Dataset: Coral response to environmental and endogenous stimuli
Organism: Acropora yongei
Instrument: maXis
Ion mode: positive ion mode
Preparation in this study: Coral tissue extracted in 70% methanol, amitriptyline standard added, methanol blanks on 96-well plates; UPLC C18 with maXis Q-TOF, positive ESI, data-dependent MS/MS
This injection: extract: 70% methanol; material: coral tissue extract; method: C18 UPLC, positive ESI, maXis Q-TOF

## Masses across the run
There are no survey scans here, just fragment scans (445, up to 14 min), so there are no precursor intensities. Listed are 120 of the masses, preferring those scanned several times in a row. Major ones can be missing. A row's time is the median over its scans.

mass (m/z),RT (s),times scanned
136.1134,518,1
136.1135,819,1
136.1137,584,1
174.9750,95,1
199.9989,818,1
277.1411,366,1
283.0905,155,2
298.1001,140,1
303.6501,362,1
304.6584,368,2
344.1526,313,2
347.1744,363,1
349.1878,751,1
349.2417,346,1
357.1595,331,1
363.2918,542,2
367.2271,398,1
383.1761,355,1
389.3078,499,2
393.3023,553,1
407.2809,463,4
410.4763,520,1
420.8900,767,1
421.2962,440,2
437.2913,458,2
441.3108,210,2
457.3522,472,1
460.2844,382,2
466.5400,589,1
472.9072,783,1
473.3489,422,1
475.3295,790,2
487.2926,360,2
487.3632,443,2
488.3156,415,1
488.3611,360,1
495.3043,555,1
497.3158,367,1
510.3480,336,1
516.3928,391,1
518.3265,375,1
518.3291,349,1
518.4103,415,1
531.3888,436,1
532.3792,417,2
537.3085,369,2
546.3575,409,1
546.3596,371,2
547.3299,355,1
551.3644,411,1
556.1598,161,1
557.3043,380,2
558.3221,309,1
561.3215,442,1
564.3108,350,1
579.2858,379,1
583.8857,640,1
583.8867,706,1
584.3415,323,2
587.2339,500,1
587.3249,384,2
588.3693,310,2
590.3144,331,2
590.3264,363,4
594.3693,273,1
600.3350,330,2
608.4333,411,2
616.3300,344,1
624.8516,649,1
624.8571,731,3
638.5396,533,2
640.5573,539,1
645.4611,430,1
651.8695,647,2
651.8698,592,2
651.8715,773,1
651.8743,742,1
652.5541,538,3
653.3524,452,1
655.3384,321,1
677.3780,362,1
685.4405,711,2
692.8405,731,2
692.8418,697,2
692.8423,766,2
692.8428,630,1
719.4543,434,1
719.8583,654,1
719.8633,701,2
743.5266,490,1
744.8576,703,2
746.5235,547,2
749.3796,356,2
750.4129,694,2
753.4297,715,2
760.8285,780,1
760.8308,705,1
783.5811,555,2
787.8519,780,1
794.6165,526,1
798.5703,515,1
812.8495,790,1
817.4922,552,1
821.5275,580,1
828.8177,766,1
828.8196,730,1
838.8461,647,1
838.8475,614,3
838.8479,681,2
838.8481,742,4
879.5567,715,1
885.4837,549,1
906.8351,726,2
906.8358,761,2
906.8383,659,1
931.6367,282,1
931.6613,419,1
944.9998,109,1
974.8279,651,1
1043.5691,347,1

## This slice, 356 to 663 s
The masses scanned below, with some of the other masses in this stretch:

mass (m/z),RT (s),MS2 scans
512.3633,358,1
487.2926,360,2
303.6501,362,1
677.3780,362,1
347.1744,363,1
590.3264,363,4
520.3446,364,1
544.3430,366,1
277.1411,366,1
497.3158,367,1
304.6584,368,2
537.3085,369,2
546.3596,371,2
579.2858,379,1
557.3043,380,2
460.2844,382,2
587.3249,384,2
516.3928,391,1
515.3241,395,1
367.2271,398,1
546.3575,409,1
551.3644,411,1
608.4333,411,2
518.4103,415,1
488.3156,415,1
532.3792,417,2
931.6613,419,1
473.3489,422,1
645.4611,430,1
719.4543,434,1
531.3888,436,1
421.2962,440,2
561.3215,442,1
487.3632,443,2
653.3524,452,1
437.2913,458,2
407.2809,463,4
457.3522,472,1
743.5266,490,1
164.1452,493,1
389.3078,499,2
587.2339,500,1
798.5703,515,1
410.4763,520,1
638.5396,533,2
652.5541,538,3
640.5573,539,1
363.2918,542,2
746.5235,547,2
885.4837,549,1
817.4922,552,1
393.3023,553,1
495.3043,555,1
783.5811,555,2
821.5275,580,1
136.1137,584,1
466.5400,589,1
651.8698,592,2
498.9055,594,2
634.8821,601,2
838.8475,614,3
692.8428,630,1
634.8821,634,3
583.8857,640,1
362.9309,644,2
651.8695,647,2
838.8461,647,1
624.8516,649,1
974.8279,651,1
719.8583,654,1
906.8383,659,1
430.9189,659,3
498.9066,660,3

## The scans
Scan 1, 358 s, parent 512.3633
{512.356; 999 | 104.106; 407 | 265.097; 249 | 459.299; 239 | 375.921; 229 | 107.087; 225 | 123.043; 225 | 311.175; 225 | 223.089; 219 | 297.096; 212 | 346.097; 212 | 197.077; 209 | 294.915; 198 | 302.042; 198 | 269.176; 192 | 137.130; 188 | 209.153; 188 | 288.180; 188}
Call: Tentative composition C28H50NO7+. This scan alone may not settle the call. Some main peaks are unassigned, so the spectrum may be mixed.

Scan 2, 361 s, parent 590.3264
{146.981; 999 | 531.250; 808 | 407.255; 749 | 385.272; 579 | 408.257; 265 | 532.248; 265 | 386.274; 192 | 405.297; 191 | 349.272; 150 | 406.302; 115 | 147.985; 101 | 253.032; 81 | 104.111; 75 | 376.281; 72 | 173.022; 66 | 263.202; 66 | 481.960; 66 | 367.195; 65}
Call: Tentatively the lipid LPC 22:6 (C30H50NO7P, [M+Na]+).
Peak formulas, by exact mass:
  532.248 C26H40NNaO7P+ loss of C4H10
  531.250 C27H41NaO7P+ loss of C3H9N
  263.202 C17H27O2+
  146.981 C2H5NaO4P+

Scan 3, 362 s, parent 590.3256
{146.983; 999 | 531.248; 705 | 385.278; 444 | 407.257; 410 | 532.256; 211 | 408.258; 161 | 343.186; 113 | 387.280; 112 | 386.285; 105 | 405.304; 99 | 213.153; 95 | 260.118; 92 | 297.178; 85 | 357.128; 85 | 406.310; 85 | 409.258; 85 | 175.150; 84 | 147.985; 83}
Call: Tentatively the lipid LPC 22:6 (C30H50NO7P, [M+Na]+). This scan alone may not settle the call.
Peak formulas, by exact mass:
  531.248 C27H41NaO7P+ loss of C3H9N
  175.150 C13H19+

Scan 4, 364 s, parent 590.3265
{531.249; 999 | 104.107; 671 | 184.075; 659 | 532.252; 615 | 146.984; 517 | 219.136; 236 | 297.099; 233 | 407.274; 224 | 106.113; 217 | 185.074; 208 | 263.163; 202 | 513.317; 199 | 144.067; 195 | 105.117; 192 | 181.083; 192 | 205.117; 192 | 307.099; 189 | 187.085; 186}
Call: Tentatively the lipid LPC 22:6 (C30H50NO7P, [M+Na]+). This scan alone may not settle the call.
Peak formulas, by exact mass:
  531.249 C27H41NaO7P+ loss of C3H9N
  205.117 C11H18NaO2+
  181.083 C8H14NaO3+
  146.984 C4H4O4P+
  104.107 C5H14NO+

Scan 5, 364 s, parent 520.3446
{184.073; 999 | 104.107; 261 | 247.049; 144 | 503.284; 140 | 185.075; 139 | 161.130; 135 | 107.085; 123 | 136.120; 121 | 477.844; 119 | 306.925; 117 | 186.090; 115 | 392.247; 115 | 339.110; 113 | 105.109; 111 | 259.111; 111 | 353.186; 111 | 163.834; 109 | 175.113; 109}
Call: Likely the lipid LPC 18:2 (C26H50NO7P, [M+H]+). This scan alone may not settle the call.
Peak formulas, by exact mass:
  247.049 C13H12O3P+
  184.073 C5H15NO4P+
  175.113 C12H15O+
  107.085 C8H11+
  104.107 C5H14NO+

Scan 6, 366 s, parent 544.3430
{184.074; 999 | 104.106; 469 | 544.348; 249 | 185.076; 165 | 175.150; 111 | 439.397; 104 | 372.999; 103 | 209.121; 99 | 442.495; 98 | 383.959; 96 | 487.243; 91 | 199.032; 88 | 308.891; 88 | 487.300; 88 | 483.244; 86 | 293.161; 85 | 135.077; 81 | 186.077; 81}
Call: Tentative composition C28H51NO7P+.
Peak formulas, by exact mass:
  175.150 C13H19+
  104.106 C5H14NO+

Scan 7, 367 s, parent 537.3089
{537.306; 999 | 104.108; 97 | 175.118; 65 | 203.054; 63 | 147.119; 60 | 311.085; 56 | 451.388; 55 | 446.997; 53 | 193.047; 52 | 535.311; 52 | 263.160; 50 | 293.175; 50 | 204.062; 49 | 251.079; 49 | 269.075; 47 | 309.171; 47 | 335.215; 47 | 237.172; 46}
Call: Tentative composition C24H52NaO7P2+. This ion alone may not settle the call.

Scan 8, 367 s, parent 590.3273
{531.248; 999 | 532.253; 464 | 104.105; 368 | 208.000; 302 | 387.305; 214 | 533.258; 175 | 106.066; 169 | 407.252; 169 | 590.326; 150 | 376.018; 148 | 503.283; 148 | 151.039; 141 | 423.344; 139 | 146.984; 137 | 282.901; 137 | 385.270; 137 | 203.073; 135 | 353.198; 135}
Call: Tentatively the lipid LPC 22:6 (C30H50NO7P, [M+Na]+). This scan alone may not settle the call.
Peak formulas, by exact mass:
  590.326 precursor
  531.248 C27H41NaO7P+ loss of C3H9N
  151.039 C8H7O3+
  146.984 C4H4O4P+
  106.066 C7H8N+
  104.105 C5H14NO+

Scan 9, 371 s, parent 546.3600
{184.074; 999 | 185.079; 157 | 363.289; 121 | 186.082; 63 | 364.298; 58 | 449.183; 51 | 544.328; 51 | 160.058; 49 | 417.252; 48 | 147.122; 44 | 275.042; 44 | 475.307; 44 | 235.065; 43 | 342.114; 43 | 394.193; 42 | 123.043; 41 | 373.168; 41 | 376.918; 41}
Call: Tentatively the lipid LPC 20:3 (C28H52NO7P, [M+H]+).
Peak formulas, by exact mass:
  417.252 C25H38O3P+
  363.289 C23H39O3+ loss of C5H14NO4P
  123.043 C7H7O2+

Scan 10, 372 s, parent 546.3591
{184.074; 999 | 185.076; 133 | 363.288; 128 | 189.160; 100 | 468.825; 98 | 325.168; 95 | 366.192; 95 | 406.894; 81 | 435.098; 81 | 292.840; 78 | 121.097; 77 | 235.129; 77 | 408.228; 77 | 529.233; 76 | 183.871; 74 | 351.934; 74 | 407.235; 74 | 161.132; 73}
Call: Tentatively the lipid LPC 20:3 (C28H52NO7P, [M+H]+).
Peak formulas, by exact mass:
  363.288 C23H39O3+ loss of C5H14NO4P
  161.132 C12H17+

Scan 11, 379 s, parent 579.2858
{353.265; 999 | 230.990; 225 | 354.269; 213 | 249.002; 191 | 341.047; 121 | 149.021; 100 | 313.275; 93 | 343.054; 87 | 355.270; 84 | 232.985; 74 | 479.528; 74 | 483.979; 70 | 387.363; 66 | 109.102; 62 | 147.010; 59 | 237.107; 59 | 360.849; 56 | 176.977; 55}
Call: Tentatively the lipid SQMG 16:0 (C25H48O11S, [M+Na]+). This ion alone may not settle the call.
Peak formulas, by exact mass:
  341.047 C9H18NaO10S+
  313.275 C19H37O3+
  237.107 C11H18NaO4+
  109.102 C8H13+

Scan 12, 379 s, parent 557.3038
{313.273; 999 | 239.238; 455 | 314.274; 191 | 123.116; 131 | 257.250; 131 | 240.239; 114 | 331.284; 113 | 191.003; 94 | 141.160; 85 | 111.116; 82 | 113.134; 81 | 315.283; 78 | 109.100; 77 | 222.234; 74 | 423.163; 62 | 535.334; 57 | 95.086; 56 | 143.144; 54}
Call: Comes out with scan 11, and together they fit one molecule, C25H48O11S, as [M+Na]+ there and [M+H]+ here. Tentatively the lipid SQMG 16:0 (C25H48O11S, [M+H]+).
Peak formulas, by exact mass:
  331.284 C19H39O4+
  313.273 C19H37O3+
  257.250 C16H33O2+
  239.238 C16H31O+
  143.144 C9H19O+
  123.116 C9H15+
  113.134 C8H17+
  111.116 C8H15+
  109.100 C8H13+
  95.086 C7H11+

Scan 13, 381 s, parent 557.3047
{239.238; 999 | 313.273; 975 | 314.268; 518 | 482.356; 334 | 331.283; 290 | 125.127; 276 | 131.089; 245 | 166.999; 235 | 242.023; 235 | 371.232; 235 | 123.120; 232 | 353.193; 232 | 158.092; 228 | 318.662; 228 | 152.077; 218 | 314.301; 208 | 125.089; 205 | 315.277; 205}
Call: Comes out with scan 11, and the two masses fit one molecule, C25H48O11S, as [M+Na]+ there and [M+H]+ here. That would make the ion C25H49O11S+.

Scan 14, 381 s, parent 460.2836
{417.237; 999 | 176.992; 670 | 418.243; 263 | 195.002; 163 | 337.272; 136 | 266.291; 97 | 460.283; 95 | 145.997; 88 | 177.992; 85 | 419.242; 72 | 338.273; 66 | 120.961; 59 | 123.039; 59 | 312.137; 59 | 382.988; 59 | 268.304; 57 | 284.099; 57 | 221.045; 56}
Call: Likely the lipid LPE O-16:1 (C21H44NO6P, [M+Na]+).
Peak formulas, by exact mass:
  460.283 precursor
  417.237 C19H39NaO6P+ loss of C2H5N
  337.272 C19H38NaO3+ loss of C2H6NO3P
  176.992 C3H7NaO5P+
  145.997 C2H6NNaO3P+

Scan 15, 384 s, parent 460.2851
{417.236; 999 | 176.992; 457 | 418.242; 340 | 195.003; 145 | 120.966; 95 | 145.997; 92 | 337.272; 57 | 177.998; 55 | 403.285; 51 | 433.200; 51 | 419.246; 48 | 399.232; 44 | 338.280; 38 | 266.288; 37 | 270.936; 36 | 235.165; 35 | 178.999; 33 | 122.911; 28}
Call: Tentatively the lipid LPE O-16:1 (C21H44NO6P, [M+Na]+).
Peak formulas, by exact mass:
  417.236 C19H39NaO6P+ loss of C2H5N
  399.232 C19H37NaO5P+ loss of C2H7NO
  337.272 C19H38NaO3+ loss of C2H6NO3P
  176.992 C3H7NaO5P+
  145.997 C2H6NNaO3P+

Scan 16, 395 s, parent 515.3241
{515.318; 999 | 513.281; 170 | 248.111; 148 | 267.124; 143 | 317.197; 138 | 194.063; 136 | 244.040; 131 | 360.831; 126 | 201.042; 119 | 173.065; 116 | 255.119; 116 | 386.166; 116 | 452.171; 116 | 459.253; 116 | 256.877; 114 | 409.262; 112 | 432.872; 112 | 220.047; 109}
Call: Tentative composition C25H48NaO9+. This ion alone may not settle the call.

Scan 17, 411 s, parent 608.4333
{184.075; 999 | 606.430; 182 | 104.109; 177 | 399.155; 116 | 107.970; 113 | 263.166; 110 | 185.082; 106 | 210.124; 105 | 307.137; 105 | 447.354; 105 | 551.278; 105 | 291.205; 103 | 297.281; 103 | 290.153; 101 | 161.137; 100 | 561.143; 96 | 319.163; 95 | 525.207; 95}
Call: Tentatively the lipid PC 23:0 (C31H62NO8P, [M+H]+).
Peak formulas, by exact mass:
  297.281 C19H37O2+
  263.166 C16H23O3+
  210.124 C8H21NO3P+
  185.082 C9H13O4+

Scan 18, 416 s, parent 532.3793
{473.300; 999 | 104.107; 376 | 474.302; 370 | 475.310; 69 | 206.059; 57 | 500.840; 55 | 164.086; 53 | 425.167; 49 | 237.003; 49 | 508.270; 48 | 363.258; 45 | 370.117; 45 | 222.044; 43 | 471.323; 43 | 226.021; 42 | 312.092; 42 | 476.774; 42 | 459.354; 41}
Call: Tentatively the lipid LPC O-18:0 (C26H56NO6P, [M+Na]+). This scan alone may not settle the call.
Peak formulas, by exact mass:
  473.300 C23H47NaO6P+ loss of C3H9N
  471.323 C24H49NaO5P+ loss of C2H7NO
  104.107 C5H14NO+

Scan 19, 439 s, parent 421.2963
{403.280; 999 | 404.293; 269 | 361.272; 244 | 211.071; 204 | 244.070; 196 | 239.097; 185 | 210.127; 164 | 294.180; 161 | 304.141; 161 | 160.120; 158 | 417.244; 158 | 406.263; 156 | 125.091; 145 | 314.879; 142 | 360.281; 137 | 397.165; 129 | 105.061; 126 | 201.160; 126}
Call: Tentative composition C25H41O5+. This scan alone may not settle the call.

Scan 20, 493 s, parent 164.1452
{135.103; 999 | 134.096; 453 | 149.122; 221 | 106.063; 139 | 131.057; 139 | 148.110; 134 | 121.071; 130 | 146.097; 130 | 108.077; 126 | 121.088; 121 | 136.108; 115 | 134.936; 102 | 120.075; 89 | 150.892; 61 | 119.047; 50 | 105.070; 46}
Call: Tentative composition C11H18N+. This scan alone may not settle the call.
Peak formulas, by exact mass:
  148.110 C10H14N+ loss of CH4
  134.096 C9H12N+ loss of C2H6
  106.063 C7H8N+ loss of C4H10
  105.070 C8H9+ loss of C3H9N

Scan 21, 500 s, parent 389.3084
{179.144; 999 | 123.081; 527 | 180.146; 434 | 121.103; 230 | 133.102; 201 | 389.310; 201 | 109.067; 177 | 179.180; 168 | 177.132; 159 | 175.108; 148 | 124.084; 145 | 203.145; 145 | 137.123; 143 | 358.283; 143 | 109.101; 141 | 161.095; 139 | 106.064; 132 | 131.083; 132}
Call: Tentative composition C25H41O3+. This scan alone may not settle the call.
Peak formulas, by exact mass:
  203.145 C14H19O+ loss of C11H22O2
  179.180 C13H23+
  179.144 C12H19O+
  161.095 C11H13O+
  133.102 C10H13+
  123.081 C8H11O+
  121.103 C9H13+
  109.101 C8H13+
  109.067 C7H9O+

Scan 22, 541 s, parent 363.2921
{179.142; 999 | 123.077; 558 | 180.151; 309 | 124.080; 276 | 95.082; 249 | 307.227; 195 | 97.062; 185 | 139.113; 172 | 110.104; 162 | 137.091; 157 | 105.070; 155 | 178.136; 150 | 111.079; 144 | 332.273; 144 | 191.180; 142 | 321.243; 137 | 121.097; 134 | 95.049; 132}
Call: Tentative composition C23H39O3+. This scan alone may not settle the call.
Peak formulas, by exact mass:
  321.243 C20H33O3+ loss of C3H6
  307.227 C19H31O3+ loss of C4H8
  191.180 C14H23+ loss of C9H16O3
  179.142 C12H19O+ loss of C11H20O2
  139.113 C9H15O+
  111.079 C7H11O+
  105.070 C8H9+
  95.049 C6H7O+

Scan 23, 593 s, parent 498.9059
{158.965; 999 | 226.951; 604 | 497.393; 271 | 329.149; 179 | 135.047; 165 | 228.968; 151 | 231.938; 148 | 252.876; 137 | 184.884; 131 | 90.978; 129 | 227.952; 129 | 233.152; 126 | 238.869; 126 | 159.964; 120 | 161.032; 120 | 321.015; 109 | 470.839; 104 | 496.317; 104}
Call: Likely inorganic or metal-containing ion. This scan alone may not settle the call.

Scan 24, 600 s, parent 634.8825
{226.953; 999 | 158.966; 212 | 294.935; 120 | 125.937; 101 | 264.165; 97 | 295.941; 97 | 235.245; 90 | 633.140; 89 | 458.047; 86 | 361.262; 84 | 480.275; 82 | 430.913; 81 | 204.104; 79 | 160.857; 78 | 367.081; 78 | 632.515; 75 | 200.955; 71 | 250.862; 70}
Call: Likely inorganic or metal-containing ion. This scan alone may not settle the call.

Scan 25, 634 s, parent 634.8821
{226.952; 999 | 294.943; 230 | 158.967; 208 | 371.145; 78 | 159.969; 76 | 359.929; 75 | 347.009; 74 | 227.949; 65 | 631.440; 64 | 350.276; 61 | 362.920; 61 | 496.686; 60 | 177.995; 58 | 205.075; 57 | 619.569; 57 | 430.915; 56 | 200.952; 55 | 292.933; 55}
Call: Likely inorganic or metal-containing ion. This scan alone may not settle the call.

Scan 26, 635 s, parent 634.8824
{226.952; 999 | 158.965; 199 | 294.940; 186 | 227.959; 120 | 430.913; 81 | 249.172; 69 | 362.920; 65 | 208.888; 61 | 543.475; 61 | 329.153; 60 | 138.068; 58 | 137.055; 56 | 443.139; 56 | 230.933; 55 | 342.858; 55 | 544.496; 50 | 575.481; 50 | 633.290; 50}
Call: Likely inorganic or metal-containing ion. This scan alone may not settle the call.

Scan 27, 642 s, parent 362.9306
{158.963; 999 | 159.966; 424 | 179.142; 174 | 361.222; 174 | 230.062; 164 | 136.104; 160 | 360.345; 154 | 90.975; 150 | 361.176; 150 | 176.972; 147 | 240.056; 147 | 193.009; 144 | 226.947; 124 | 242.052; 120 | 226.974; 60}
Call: Likely inorganic or metal-containing ion. This scan alone may not settle the call.

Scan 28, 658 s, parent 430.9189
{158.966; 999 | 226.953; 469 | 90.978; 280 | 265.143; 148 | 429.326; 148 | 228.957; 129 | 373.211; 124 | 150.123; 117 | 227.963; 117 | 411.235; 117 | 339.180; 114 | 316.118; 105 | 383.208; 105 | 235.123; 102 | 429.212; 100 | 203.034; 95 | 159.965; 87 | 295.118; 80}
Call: Likely inorganic or metal-containing ion.

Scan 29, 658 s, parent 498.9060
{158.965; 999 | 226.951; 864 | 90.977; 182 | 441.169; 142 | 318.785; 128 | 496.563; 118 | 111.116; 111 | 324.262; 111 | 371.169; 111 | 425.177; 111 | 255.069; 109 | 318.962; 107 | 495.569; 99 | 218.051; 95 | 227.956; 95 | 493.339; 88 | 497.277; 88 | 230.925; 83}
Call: Likely inorganic or metal-containing ion. This scan alone may not settle the call.

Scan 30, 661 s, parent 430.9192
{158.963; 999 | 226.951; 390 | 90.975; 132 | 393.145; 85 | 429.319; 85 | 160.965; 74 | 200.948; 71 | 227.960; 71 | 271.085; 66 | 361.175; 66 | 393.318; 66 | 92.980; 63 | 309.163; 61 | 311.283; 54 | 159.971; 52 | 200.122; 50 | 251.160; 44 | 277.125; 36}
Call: Likely inorganic or metal-containing ion.

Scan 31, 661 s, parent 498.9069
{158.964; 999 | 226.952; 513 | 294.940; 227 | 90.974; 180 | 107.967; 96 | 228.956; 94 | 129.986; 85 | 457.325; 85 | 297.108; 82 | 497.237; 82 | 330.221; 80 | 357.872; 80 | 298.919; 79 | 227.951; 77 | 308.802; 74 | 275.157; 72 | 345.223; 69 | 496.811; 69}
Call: Likely inorganic or metal-containing ion.

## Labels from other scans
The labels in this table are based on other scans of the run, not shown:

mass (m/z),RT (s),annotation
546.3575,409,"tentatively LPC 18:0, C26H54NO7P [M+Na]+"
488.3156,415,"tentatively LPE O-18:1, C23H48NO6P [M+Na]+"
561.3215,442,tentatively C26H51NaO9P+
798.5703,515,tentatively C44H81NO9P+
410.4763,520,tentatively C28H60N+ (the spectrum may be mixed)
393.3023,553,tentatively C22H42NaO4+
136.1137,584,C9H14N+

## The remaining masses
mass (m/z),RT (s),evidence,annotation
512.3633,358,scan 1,tentatively C28H50NO7+ (the spectrum may be mixed)
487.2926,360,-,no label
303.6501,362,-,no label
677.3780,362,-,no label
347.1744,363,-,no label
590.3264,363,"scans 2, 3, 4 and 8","tentatively LPC 22:6, C30H50NO7P [M+Na]+"
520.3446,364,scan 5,"likely LPC 18:2, C26H50NO7P [M+H]+"
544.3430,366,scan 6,tentatively C28H51NO7P+
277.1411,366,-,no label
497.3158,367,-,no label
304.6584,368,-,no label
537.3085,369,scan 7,tentatively C24H52NaO7P2+
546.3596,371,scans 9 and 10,"tentatively LPC 20:3, C28H52NO7P [M+H]+"
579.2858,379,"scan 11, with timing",probably [M+Na]+ of the molecule that gives 557.3043 (tentatively SQMG 16:0)
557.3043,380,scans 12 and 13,"tentatively SQMG 16:0, C25H48O11S [M+H]+"
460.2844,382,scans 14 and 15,"likely LPE O-16:1, C21H44NO6P [M+Na]+"
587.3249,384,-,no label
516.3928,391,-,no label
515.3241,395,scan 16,tentatively C25H48NaO9+
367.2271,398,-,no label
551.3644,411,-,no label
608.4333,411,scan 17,"tentatively PC 23:0, C31H62NO8P [M+H]+"
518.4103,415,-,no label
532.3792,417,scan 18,"tentatively LPC O-18:0, C26H56NO6P [M+Na]+"
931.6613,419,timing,probably [2M+H]+ of the molecule that gives 488.3156 (tentatively LPE O-18:1)
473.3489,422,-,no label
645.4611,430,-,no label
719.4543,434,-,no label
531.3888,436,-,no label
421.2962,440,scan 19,tentatively C25H41O5+
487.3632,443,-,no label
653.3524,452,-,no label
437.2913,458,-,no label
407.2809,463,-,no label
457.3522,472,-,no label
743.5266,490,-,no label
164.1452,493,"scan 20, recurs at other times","tentatively C11H18N+ (perhaps background, or a peak's tail)"
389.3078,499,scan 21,tentatively C25H41O3+
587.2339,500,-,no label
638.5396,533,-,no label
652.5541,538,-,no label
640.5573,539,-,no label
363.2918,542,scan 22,tentatively C23H39O3+
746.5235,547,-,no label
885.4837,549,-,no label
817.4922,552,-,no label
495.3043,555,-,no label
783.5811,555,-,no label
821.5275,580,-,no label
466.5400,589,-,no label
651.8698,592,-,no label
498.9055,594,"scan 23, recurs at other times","probably an inorganic or metal-containing ion (perhaps background, or a peak's tail)"
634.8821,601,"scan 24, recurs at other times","probably an inorganic or metal-containing ion (perhaps background, or a peak's tail)"
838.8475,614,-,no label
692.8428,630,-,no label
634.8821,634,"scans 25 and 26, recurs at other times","probably an inorganic or metal-containing ion (perhaps background, or a peak's tail)"
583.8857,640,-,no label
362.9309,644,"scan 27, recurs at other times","probably an inorganic or metal-containing ion (perhaps background, or a peak's tail)"
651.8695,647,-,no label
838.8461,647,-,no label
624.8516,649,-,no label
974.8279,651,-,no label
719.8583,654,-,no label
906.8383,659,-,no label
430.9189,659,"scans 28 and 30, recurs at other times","probably an inorganic or metal-containing ion (perhaps background, or a peak's tail)"
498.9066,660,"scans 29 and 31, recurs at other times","probably an inorganic or metal-containing ion (perhaps background, or a peak's tail)"

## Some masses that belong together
- At 380 s, 2 masses probably come from one molecule, tentatively SQMG 16:0 (C25H48O11S): 557.3043 [M+H]+ and 579.2858 [M+Na]+.
- At 415 s, 2 masses probably come from one molecule, tentatively LPE O-18:1 (C23H48NO6P): 488.3156 [M+Na]+ and 931.6613 [2M+H]+.